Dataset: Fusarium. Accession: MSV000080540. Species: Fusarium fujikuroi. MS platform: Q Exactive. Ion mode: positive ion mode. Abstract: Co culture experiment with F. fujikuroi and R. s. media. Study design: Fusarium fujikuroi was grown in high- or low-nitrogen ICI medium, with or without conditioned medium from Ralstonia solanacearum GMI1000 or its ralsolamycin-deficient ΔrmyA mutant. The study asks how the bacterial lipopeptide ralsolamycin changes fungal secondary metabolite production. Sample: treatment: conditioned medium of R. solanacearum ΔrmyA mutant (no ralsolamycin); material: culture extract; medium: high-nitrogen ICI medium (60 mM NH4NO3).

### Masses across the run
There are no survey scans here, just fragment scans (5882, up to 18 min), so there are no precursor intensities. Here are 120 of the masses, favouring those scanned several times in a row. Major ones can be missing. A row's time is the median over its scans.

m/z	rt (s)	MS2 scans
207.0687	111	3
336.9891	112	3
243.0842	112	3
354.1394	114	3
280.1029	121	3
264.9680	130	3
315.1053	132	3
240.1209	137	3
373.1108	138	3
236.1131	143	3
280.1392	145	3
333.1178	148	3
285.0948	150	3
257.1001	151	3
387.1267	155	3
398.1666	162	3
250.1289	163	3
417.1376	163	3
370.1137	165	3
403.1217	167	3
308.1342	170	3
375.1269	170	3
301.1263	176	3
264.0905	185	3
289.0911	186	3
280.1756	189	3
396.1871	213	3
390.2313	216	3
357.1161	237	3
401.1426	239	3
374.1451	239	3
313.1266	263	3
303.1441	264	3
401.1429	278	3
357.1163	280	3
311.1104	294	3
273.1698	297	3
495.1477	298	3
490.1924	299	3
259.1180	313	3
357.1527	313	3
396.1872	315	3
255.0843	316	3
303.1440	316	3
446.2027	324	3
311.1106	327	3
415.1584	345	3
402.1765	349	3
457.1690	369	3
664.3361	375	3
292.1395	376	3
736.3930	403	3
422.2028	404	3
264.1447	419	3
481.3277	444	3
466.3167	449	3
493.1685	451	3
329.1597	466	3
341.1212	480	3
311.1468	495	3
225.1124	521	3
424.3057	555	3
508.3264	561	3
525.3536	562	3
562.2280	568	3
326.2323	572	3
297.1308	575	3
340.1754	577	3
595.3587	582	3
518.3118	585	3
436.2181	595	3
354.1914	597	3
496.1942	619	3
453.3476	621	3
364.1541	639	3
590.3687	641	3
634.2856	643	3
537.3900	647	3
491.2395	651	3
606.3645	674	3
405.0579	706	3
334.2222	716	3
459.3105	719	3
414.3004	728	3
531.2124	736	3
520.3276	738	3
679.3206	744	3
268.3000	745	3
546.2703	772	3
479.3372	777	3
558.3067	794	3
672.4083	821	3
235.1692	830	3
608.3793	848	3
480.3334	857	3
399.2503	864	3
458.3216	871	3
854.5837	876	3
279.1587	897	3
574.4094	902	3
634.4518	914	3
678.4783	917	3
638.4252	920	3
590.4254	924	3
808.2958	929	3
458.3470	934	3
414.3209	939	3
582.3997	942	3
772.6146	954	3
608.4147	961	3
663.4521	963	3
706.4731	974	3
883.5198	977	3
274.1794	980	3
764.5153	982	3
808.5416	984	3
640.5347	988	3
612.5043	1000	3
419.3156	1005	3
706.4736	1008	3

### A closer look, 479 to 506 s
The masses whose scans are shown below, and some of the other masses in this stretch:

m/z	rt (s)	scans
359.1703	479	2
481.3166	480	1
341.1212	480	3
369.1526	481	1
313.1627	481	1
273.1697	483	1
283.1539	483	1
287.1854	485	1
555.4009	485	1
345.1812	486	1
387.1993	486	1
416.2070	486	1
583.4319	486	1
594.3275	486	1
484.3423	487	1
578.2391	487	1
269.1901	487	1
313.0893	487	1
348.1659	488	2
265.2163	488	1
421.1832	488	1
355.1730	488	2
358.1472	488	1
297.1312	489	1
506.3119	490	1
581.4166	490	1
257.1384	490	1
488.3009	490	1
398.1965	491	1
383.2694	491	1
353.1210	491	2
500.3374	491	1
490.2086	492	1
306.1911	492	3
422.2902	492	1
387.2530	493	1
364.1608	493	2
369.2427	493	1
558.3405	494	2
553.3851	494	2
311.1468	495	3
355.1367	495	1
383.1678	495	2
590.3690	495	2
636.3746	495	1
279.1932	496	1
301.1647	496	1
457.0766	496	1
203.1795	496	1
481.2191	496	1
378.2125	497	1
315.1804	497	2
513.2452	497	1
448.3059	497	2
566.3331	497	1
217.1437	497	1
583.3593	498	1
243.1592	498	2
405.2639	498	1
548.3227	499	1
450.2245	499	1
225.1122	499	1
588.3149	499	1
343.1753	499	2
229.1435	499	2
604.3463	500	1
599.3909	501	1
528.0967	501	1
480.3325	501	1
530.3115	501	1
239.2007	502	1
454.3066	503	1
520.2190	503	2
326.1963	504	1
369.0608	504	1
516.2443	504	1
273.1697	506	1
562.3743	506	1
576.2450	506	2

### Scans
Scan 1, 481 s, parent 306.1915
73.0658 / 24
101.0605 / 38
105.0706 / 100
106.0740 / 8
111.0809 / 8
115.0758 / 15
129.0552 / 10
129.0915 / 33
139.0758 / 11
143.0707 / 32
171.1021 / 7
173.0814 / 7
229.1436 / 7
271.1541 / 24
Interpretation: C14H28NO6+; most likely C14H24O6 as [M+NH4]+. No structure assigned.
Peak formulas, by exact mass: 73.0658 C4H9O+; 101.0605 C5H9O2+; 105.0706 C8H9+; 111.0809 C7H11O+; 115.0758 C6H11O2+; 129.0552 C6H9O3+; 129.0915 C7H13O2+; 139.0758 C8H11O2+; 171.1021 C9H15O3+; 173.0814 C8H13O4+; 229.1436 C12H21O4+ (loss of C2H7NO2); 271.1541 C14H23O5+ (loss of H2O + NH3)

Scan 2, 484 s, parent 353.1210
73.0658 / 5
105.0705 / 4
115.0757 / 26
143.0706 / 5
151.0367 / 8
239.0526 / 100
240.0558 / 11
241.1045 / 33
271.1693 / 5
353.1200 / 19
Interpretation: Tentative composition C15H22NaO8+.
Peak formulas, by exact mass: 73.0658 C4H9O+; 105.0705 C8H9+; 115.0757 C6H11O2+; 151.0367 C6H8NaO3+; 239.0526 C9H12NaO6+; 241.1045 C10H18NaO5+; 353.1200 C15H22NaO8+ precursor

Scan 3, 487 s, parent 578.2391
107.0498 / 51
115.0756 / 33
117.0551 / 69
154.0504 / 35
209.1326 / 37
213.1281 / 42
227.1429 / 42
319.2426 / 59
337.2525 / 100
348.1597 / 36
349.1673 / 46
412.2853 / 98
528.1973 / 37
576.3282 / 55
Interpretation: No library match. No confident formula. Small ions: 117.0551 C5H9O3+.

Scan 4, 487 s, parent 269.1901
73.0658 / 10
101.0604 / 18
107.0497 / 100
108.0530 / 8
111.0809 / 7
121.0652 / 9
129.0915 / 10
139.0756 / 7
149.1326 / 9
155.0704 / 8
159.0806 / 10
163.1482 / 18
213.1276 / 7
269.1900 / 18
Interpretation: The ion is C19H25O+.
Peak formulas, by exact mass: 73.0658 C4H9O+; 107.0497 C7H7O+; 111.0809 C7H11O+; 121.0652 C8H9O+; 149.1326 C11H17+; 159.0806 C11H11O+; 163.1482 C12H19+; 213.1276 C15H17O+ (loss of C4H8); 269.1900 C19H25O+ precursor

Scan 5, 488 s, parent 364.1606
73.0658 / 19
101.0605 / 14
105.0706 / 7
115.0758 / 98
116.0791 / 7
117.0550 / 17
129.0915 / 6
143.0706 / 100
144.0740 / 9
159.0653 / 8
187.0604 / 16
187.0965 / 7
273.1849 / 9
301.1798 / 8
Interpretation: Tentative composition C15H26NO9+. This ion alone may not settle the call.
Peak formulas, by exact mass: 73.0658 C4H9O+; 101.0605 C5H9O2+; 105.0706 C8H9+; 115.0758 C6H11O2+; 117.0550 C5H9O3+; 129.0915 C7H13O2+; 159.0653 C7H11O4+; 187.0604 C8H11O5+; 187.0965 C9H15O4+

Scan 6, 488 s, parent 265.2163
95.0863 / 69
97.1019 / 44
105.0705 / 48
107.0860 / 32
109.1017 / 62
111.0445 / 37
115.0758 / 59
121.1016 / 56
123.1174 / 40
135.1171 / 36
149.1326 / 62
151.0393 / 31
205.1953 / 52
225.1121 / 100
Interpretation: The ion is C17H29O2+.
Peak formulas, by exact mass: 95.0863 C7H11+; 97.1019 C7H13+; 105.0705 C8H9+; 107.0860 C8H11+; 109.1017 C8H13+; 111.0445 C6H7O2+; 115.0758 C6H11O2+; 121.1016 C9H13+; 123.1174 C9H15+; 135.1171 C10H15+; 149.1326 C11H17+; 205.1953 C15H25+ (loss of C2H4O2)

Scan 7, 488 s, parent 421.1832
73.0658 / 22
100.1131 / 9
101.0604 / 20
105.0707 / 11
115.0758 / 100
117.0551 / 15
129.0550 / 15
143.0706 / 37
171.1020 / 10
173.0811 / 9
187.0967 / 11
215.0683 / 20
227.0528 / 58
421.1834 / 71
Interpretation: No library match. Formula candidates: C20H30NaO8+, score 0.19. Small ions: 117.0551 C5H9O3+, 105.0707 C8H9+, 100.1131 C6H14N+, 73.0658 C4H9O+.

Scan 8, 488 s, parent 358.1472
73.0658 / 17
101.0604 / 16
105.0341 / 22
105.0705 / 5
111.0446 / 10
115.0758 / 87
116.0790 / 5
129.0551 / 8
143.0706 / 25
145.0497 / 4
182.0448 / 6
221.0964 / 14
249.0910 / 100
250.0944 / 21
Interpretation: The ion is C14H25NNaO8+. This ion alone may not settle the call.
Peak formulas, by exact mass: 73.0658 C4H9O+; 101.0604 C5H9O2+; 105.0341 C7H5O+; 105.0705 C8H9+; 111.0446 C6H7O2+; 115.0758 C6H11O2+; 129.0551 C6H9O3+; 145.0497 C6H9O4+; 182.0448 C8H8NO4+

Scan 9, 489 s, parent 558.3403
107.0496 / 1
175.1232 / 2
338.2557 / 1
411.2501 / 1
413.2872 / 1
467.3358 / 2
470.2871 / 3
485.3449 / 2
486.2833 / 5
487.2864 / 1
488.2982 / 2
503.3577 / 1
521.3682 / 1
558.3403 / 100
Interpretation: Tentative composition C30H49NNaO7+. This ion alone may not settle the call.
Peak formulas, by exact mass: 107.0496 C7H7O+; 338.2557 C16H36NO6+; 411.2501 C24H36NaO4+; 413.2872 C21H42NaO6+; 470.2871 C26H41NNaO5+ (loss of C4H8O2); 486.2833 C26H41NNaO6+ (loss of C4H8O); 488.2982 C26H43NNaO6+ (loss of C4H6O); 558.3403 C30H49NNaO7+ precursor

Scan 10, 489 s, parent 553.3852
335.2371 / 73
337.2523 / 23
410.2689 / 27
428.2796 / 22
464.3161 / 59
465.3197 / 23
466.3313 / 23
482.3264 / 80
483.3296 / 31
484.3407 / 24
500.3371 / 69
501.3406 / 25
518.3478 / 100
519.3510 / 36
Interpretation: C30H53N2O7+; most likely C30H49NO7 as [M+NH4]+. No structure assigned.
Peak formulas, by exact mass: 410.2689 C23H38O6+•; 428.2796 C23H40O7+•; 464.3161 C30H42NO3+; 482.3264 C30H44NO4+; 484.3407 C27H48O7+•; 500.3371 C30H46NO5+ (loss of 2 H2O + NH3); 518.3478 C30H48NO6+ (loss of H2O + NH3)

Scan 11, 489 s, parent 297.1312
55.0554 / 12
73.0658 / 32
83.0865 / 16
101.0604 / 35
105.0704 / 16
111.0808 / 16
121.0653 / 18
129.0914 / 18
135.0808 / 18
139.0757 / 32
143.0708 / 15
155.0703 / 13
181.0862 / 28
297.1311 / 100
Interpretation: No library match. Formula candidates: C15H21O6+, score 0.21. Small ions: 105.0704 C8H9+, 101.0604 C5H9O2+, 83.0865 C6H11+, 73.0658 C4H9O+, 55.0554 C4H7+.

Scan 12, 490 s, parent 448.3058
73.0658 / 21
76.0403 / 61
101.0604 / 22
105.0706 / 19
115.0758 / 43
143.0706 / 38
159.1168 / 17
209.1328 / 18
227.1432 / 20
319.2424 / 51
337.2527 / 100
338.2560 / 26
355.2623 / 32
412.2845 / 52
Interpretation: The ion is C26H42NO5+.
Peak formulas, by exact mass: 73.0658 C4H9O+; 76.0403 C2H6NO2+; 101.0604 C5H9O2+; 105.0706 C8H9+; 115.0758 C6H11O2+; 159.1168 C12H15+; 209.1328 C16H17+; 227.1432 C16H19O+; 319.2424 C24H31+; 337.2527 C24H33O+; 355.2623 C24H35O2+ (loss of C2H7NO3); 412.2845 C26H38NO3+ (loss of 2 H2O)

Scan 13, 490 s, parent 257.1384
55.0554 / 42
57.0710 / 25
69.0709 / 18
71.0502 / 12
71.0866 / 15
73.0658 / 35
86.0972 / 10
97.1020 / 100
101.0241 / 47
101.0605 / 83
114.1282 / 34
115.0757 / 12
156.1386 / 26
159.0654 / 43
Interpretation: Tentative composition C13H21O5+. This ion alone may not settle the call.
Peak formulas, by exact mass: 55.0554 C4H7+; 57.0710 C4H9+; 69.0709 C5H9+; 71.0502 C4H7O+; 71.0866 C5H11+; 73.0658 C4H9O+; 97.1020 C7H13+; 101.0241 C4H5O3+; 101.0605 C5H9O2+; 115.0757 C6H11O2+; 159.0654 C7H11O4+ (loss of C6H10O)

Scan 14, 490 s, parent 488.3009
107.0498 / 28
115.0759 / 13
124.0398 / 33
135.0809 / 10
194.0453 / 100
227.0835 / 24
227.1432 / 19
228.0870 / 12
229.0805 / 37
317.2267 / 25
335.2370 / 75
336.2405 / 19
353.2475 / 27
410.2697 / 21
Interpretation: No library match. No confident formula.

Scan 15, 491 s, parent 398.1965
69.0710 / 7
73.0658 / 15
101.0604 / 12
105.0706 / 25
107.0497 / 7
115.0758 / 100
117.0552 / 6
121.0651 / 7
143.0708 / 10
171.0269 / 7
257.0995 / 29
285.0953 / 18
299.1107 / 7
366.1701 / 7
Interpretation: Tentative composition C23H28NO5+. This ion alone may not settle the call.
Peak formulas, by exact mass: 69.0710 C5H9+; 73.0658 C4H9O+; 101.0604 C5H9O2+; 105.0706 C8H9+; 107.0497 C7H7O+; 115.0758 C6H11O2+; 117.0552 C5H9O3+; 121.0651 C8H9O+; 366.1701 C22H24NO4+ (loss of CH4O)

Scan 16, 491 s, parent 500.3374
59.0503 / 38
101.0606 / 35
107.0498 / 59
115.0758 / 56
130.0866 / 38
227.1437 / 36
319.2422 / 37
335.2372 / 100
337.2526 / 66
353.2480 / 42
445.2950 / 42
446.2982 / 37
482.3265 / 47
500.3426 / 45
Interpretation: Comes out with scan 10, and together they fit one molecule, C30H49NO7, as [M+NH4]+ there and [M+H-2H2O]+ here. The ion is then C30H46NO5+.
Peak formulas, by exact mass: 59.0503 C3H7O+; 101.0606 C5H9O2+; 107.0498 C7H7O+; 115.0758 C6H11O2+; 130.0866 C6H12NO2+; 227.1437 C16H19O+; 319.2422 C24H31+; 335.2372 C24H31O+; 337.2526 C24H33O+; 353.2480 C24H33O2+; 445.2950 C27H41O5+ (loss of C3H5N); 482.3265 C30H44NO4+ (loss of H2O); 500.3426 C30H46NO5+ precursor

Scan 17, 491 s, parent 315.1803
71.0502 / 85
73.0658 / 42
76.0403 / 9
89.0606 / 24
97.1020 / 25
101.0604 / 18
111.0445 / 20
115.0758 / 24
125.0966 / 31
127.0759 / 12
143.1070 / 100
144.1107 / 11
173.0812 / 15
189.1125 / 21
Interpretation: Tentative composition C16H27O6+. A better scan would help confirm this.
Candidates for C16H26O6 [M+H]+, with the chance of each: 7% O=C(OCCCCO)C1CC=CCC1C(=O)OCCCCO (in silico); 6% bis(3-hydroxybutyl) cyclohex-4-ene-1,2-dicarboxylate, CC(O)CCOC(=O)C1CC=CCC1C(=O)OCCC(C)O; 4% bis(2-hydroxybutyl) cyclohex-4-ene-1,2-dicarboxylate, CCC(O)COC(=O)C1CC=CCC1C(=O)OCC(O)CC; 83% other
Peak formulas, by exact mass: 71.0502 C4H7O+; 73.0658 C4H9O+; 89.0606 C4H9O2+; 97.1020 C7H13+; 101.0604 C5H9O2+; 111.0445 C6H7O2+; 115.0758 C6H11O2+; 125.0966 C8H13O+; 127.0759 C7H11O2+; 143.1070 C8H15O2+; 173.0812 C8H13O4+; 189.1125 C9H17O4+

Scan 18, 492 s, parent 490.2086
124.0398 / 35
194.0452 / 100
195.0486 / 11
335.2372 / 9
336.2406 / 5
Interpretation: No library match. Formula candidates: C26H36NO4S2+, score 0.28.

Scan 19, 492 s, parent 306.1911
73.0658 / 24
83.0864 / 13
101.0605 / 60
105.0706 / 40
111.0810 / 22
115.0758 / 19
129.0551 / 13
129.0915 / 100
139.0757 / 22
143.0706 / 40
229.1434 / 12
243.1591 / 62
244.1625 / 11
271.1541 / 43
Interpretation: C14H28NO6+; most likely C14H24O6 as [M+NH4]+. No structure assigned.
Peak formulas, by exact mass: 73.0658 C4H9O+; 83.0864 C6H11+; 101.0605 C5H9O2+; 105.0706 C8H9+; 111.0810 C7H11O+; 115.0758 C6H11O2+; 129.0551 C6H9O3+; 129.0915 C7H13O2+; 139.0757 C8H11O2+; 229.1434 C12H21O4+ (loss of C2H7NO2); 243.1591 C13H23O4+ (loss of CH5NO2); 271.1541 C14H23O5+ (loss of H2O + NH3)

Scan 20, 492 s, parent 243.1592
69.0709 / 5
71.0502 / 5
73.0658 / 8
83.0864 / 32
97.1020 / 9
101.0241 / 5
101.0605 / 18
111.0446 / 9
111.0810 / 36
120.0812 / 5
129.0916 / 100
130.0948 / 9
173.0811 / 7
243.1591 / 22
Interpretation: C13H23O4+; most likely C13H22O4 as [M+H]+. No structure assigned.
Peak formulas, by exact mass: 69.0709 C5H9+; 71.0502 C4H7O+; 73.0658 C4H9O+; 83.0864 C6H11+; 97.1020 C7H13+; 101.0241 C4H5O3+; 101.0605 C5H9O2+; 111.0446 C6H7O2+; 111.0810 C7H11O+; 129.0916 C7H13O2+; 173.0811 C8H13O4+ (loss of C5H10); 243.1591 C13H23O4+ precursor

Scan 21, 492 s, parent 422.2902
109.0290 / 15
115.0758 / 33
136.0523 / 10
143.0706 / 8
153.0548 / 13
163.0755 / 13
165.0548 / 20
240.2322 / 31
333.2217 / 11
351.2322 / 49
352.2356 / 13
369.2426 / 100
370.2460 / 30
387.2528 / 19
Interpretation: The ion is C24H40NO5+.
Peak formulas, by exact mass: 109.0290 C6H5O2+; 115.0758 C6H11O2+; 136.0523 C8H8O2+•; 153.0548 C8H9O3+; 163.0755 C10H11O2+; 165.0548 C9H9O3+; 240.2322 C15H30NO+; 333.2217 C24H29O+; 351.2322 C24H31O2+; 369.2426 C24H33O3+ (loss of 2 H2O + NH3); 387.2528 C24H35O4+ (loss of H2O + NH3)

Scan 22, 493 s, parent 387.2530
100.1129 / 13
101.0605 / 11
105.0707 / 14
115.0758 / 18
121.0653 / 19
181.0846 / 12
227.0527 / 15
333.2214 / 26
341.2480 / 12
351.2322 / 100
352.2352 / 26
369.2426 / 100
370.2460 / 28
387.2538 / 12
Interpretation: The ion is C24H35O4+.
Peak formulas, by exact mass: 101.0605 C5H9O2+; 105.0707 C8H9+; 115.0758 C6H11O2+; 121.0653 C8H9O+; 333.2214 C24H29O+ (loss of 3 H2O); 341.2480 C23H33O2+ (loss of CH2O2); 351.2322 C24H31O2+ (loss of 2 H2O); 369.2426 C24H33O3+ (loss of H2O); 387.2538 C24H35O4+ precursor

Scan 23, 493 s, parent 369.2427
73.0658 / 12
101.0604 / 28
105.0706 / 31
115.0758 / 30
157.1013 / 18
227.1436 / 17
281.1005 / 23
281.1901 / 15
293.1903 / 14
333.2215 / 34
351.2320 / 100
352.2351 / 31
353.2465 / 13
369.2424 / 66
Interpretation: The ion is C24H33O3+.
Peak formulas, by exact mass: 73.0658 C4H9O+; 101.0604 C5H9O2+; 105.0706 C8H9+; 115.0758 C6H11O2+; 157.1013 C12H13+; 227.1436 C16H19O+; 281.1901 C20H25O+ (loss of C4H8O2); 293.1903 C21H25O+ (loss of C3H8O2); 333.2215 C24H29O+ (loss of 2 H2O); 351.2320 C24H31O2+ (loss of H2O); 369.2424 C24H33O3+ precursor

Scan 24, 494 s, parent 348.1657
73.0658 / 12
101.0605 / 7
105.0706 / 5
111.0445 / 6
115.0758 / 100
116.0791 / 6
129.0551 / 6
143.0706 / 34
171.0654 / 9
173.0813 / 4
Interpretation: Tentative composition C15H26NO8+.
Peak formulas, by exact mass: 73.0658 C4H9O+; 101.0605 C5H9O2+; 105.0706 C8H9+; 111.0445 C6H7O2+; 115.0758 C6H11O2+; 129.0551 C6H9O3+; 171.0654 C8H11O4+; 173.0813 C8H13O4+

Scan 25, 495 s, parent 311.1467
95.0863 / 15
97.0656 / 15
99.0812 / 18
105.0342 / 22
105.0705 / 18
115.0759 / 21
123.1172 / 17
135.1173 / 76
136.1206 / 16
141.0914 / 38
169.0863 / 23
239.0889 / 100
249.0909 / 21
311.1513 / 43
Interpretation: Tentative composition C14H24NaO6+.
Peak formulas, by exact mass: 95.0863 C7H11+; 97.0656 C6H9O+; 99.0812 C6H11O+; 105.0342 C7H5O+; 105.0705 C8H9+; 115.0759 C6H11O2+; 123.1172 C9H15+; 135.1173 C10H15+; 141.0914 C8H13O2+; 169.0863 C9H13O3+; 239.0889 C10H16NaO5+ (loss of C4H8O); 311.1513 C14H24NaO6+ precursor

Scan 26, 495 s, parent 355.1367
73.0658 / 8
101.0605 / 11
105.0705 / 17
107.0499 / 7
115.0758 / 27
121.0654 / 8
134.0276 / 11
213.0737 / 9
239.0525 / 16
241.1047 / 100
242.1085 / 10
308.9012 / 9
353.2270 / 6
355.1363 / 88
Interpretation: C15H24NaO8+; most likely C15H24O8 as [M+Na]+. No structure assigned. This ion alone may not settle the call.
Peak formulas, by exact mass: 73.0658 C4H9O+; 101.0605 C5H9O2+; 105.0705 C8H9+; 107.0499 C7H7O+; 115.0758 C6H11O2+; 121.0654 C8H9O+; 213.0737 C8H14NaO5+; 239.0525 C9H12NaO6+; 241.1047 C10H18NaO5+; 355.1363 C15H24NaO8+ precursor

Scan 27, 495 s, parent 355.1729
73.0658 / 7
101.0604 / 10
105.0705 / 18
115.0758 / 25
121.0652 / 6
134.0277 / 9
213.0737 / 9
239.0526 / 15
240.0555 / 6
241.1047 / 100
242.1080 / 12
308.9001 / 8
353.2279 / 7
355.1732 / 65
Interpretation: C16H28NaO7+; most likely C16H28O7 as [M+Na]+. No structure assigned.
Peak formulas, by exact mass: 73.0658 C4H9O+; 101.0604 C5H9O2+; 105.0705 C8H9+; 115.0758 C6H11O2+; 121.0652 C8H9O+; 213.0737 C8H14NaO5+; 239.0526 C9H12NaO6+; 241.1047 C10H18NaO5+; 355.1732 C16H28NaO7+ precursor

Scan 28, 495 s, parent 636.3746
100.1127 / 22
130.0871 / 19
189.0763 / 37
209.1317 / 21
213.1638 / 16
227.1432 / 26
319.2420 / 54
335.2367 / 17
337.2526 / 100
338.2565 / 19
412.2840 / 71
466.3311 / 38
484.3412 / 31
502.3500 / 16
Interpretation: Tentative composition C34H54NO10+. This ion alone may not settle the call.
Peak formulas, by exact mass: 100.1127 C6H14N+; 130.0871 C6H12NO2+; 189.0763 C8H13O5+; 213.1638 C16H21+; 227.1432 C16H19O+; 319.2420 C24H31+; 335.2367 C24H31O+; 337.2526 C24H33O+

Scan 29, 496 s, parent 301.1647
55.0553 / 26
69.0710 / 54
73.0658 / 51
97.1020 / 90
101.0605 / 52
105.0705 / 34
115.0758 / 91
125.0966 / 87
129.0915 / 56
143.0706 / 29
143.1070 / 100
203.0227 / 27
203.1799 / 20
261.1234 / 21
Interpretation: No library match. Formula candidates: C15H25O6+, score 0.71. Top candidate: [M+H]+ of C15H24O6. Under C15H25O6+: assigned product ions: 143.1070 C8H15O2+, 129.0915 C7H13O2+, 125.0966 C8H13O+, 115.0758 C6H11O2+, 105.0705 C8H9+, 101.0605 C5H9O2+, 97.1020 C7H13+, 73.0658 C4H9O+, 69.0710 C5H9+, 55.0553 C4H7+.

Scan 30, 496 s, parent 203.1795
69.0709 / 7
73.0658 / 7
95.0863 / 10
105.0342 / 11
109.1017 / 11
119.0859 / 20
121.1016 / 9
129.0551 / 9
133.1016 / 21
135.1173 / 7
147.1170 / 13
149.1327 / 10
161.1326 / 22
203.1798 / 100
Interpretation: The ion is C15H23+.
Peak formulas, by exact mass: 69.0709 C5H9+; 95.0863 C7H11+; 109.1017 C8H13+ (loss of C7H10); 119.0859 C9H11+ (loss of C6H12); 121.1016 C9H13+ (loss of C6H10); 133.1016 C10H13+ (loss of C5H10); 135.1173 C10H15+ (loss of C5H8); 147.1170 C11H15+ (loss of C4H8); 149.1327 C11H17+ (loss of C4H6); 161.1326 C12H17+ (loss of C3H6); 203.1798 C15H23+ precursor

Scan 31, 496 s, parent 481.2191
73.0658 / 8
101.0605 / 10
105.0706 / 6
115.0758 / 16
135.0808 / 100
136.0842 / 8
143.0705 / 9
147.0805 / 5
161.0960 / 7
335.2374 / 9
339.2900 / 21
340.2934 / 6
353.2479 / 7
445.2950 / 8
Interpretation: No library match. No confident formula. Small ions: 105.0706 C8H9+, 101.0605 C5H9O2+, 73.0658 C4H9O+.

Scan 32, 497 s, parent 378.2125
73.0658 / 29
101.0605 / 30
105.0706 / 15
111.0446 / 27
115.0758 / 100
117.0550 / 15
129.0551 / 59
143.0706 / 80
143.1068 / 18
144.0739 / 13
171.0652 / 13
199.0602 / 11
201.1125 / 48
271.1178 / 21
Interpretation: C17H32NO8+; most likely C17H28O8 as [M+NH4]+. No structure assigned.
Peak formulas, by exact mass: 73.0658 C4H9O+; 101.0605 C5H9O2+; 105.0706 C8H9+; 111.0446 C6H7O2+; 115.0758 C6H11O2+; 117.0550 C5H9O3+; 129.0551 C6H9O3+; 143.1068 C8H15O2+; 171.0652 C8H11O4+; 199.0602 C9H11O5+; 201.1125 C10H17O4+

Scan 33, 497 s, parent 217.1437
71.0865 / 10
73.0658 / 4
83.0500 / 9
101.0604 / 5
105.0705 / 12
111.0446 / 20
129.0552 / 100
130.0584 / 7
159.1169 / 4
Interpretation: C11H21O4+; most likely C11H20O4 as [M+H]+. No structure assigned.
Peak formulas, by exact mass: 71.0865 C5H11+; 73.0658 C4H9O+; 83.0500 C5H7O+; 101.0604 C5H9O2+; 105.0705 C8H9+; 111.0446 C6H7O2+; 129.0552 C6H9O3+ (loss of C5H12O)

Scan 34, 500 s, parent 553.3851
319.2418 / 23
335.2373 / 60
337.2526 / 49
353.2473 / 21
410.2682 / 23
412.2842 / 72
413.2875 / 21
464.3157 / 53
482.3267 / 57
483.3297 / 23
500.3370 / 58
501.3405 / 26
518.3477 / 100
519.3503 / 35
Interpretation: C30H53N2O7+; most likely C30H49NO7 as [M+NH4]+. No structure assigned.
Peak formulas, by exact mass: 410.2682 C23H38O6+•; 412.2842 C23H40O6+•; 464.3157 C30H42NO3+; 482.3267 C30H44NO4+; 500.3370 C30H46NO5+ (loss of 2 H2O + NH3); 518.3477 C30H48NO6+ (loss of H2O + NH3)

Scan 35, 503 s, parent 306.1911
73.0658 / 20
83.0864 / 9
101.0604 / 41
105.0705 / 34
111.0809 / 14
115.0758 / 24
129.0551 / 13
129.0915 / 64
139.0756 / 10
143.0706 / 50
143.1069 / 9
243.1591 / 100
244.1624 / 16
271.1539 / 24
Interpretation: C14H28NO6+; most likely C14H24O6 as [M+NH4]+. No structure assigned.
Peak formulas, by exact mass: 73.0658 C4H9O+; 83.0864 C6H11+; 101.0604 C5H9O2+; 105.0705 C8H9+; 111.0809 C7H11O+; 115.0758 C6H11O2+; 129.0551 C6H9O3+; 129.0915 C7H13O2+; 139.0756 C8H11O2+; 143.1069 C8H15O2+; 243.1591 C13H23O4+ (loss of CH5NO2); 271.1539 C14H23O5+ (loss of H2O + NH3)

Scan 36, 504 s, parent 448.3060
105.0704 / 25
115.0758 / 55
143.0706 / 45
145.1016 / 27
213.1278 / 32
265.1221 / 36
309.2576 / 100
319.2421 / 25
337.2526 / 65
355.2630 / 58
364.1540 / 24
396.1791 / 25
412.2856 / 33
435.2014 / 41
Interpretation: The ion is C26H42NO5+. Class: Steroids and steroid derivatives.
Peak formulas, by exact mass: 105.0704 C8H9+; 115.0758 C6H11O2+; 145.1016 C11H13+; 213.1278 C15H17O+; 309.2576 C23H33+; 319.2421 C24H31+; 337.2526 C24H33O+; 355.2630 C24H35O2+ (loss of C2H7NO3); 412.2856 C26H38NO3+ (loss of 2 H2O)

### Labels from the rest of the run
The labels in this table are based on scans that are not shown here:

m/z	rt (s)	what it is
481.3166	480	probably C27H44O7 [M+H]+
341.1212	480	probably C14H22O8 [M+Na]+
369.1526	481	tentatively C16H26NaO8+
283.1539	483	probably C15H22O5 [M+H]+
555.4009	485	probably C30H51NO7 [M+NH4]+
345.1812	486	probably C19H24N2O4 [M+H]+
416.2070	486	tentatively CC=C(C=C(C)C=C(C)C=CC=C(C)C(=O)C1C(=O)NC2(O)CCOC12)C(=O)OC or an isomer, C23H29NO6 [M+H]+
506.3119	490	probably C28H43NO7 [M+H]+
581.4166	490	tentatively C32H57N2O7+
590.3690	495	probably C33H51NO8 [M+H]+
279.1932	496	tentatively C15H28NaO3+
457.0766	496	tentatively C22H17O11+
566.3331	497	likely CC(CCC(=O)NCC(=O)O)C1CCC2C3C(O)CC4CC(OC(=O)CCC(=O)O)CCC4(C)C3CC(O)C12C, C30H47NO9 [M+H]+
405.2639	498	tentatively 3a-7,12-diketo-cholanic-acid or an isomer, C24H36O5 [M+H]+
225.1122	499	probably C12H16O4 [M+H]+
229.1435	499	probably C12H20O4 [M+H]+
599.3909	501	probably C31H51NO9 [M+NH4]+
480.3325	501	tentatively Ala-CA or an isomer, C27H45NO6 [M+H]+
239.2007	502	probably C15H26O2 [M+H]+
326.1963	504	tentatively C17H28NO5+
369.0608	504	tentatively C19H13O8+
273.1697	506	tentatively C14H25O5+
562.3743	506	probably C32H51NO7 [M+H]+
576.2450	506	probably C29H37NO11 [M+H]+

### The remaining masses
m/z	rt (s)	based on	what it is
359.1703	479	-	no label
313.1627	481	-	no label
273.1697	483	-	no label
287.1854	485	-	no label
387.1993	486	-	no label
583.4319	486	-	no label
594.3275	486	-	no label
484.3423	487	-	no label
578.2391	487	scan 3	no label
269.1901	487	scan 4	C19H25O+
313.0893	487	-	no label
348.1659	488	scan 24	tentatively C15H26NO8+
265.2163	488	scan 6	C17H29O2+
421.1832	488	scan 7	no label
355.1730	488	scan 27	probably C16H28O7 [M+Na]+
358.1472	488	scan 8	probably C14H25NNaO8+
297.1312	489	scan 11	no label
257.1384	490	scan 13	tentatively C13H21O5+
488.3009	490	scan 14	no label
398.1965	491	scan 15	tentatively C23H28NO5+
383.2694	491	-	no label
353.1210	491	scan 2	tentatively C15H22NaO8+
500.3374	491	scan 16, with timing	probably [M+H-2H2O]+ of the molecule that gives 553.3851 (C30H49NO7)
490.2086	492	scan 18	no label
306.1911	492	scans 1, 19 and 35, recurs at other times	probably C14H24O6 [M+NH4]+ (perhaps background, or a peak's tail)
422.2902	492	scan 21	C24H40NO5+
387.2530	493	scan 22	C24H35O4+
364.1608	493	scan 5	tentatively C15H26NO9+
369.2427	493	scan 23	C24H33O3+
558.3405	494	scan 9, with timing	probably [M+Na]+ of the molecule that gives 553.3851 (C30H49NO7)
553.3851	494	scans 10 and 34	probably C30H49NO7 [M+NH4]+
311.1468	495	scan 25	tentatively C14H24NaO6+
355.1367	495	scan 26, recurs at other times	probably C15H24O8 [M+Na]+ (perhaps background, or a peak's tail)
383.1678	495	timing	probably [M+Na]+ of the molecule that gives 378.2125 (C17H28O8)
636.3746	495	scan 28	tentatively C34H54NO10+
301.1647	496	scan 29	no label
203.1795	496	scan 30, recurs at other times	C15H23+ (perhaps background, or a peak's tail)
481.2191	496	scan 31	no label
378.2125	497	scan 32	probably C17H28O8 [M+NH4]+
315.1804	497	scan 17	tentatively C16H27O6+
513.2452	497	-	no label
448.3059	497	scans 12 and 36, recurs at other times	C26H42NO5+ (perhaps background, or a peak's tail)
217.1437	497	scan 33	probably C11H20O4 [M+H]+
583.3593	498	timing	probably [M+NH4]+ of the molecule that gives 566.3331 (C30H47NO9)
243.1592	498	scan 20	probably C13H22O4 [M+H]+
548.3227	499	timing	probably [M+H-H2O]+ of the molecule that gives 566.3331 (C30H47NO9)
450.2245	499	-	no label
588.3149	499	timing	probably [M+Na]+ of the molecule that gives 566.3331 (C30H47NO9)
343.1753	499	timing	probably [M+H-H2O]+ of the molecule that gives 378.2125 (C17H28O8)
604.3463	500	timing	probably [M+Na]+ of the molecule that gives 599.3909 (C31H51NO9)
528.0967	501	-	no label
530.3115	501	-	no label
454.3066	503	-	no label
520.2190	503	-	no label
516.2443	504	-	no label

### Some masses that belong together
- At 494 s, 3 masses probably come from one molecule, C30H49NO7: 553.3851 [M+NH4]+, 558.3405 [M+Na]+ and 500.3374 [M+H-2H2O]+.
- At 497 s, 3 masses probably come from one molecule, C17H28O8: 378.2125 [M+NH4]+, 383.1678 [M+Na]+ and 343.1753 [M+H-H2O]+.
- At 497 s, 4 masses probably come from one molecule, likely CC(CCC(=O)NCC(=O)O)C1CCC2C3C(O)CC4CC(OC(=O)CCC(=O)O)CCC4(C)C3CC(O)C12C (C30H47NO9): 566.3331 [M+H]+, 588.3149 [M+Na]+, 583.3593 [M+NH4]+ and 548.3227 [M+H-H2O]+.
- At 501 s, 2 masses probably come from one molecule, C31H51NO9: 599.3909 [M+NH4]+ and 604.3463 [M+Na]+.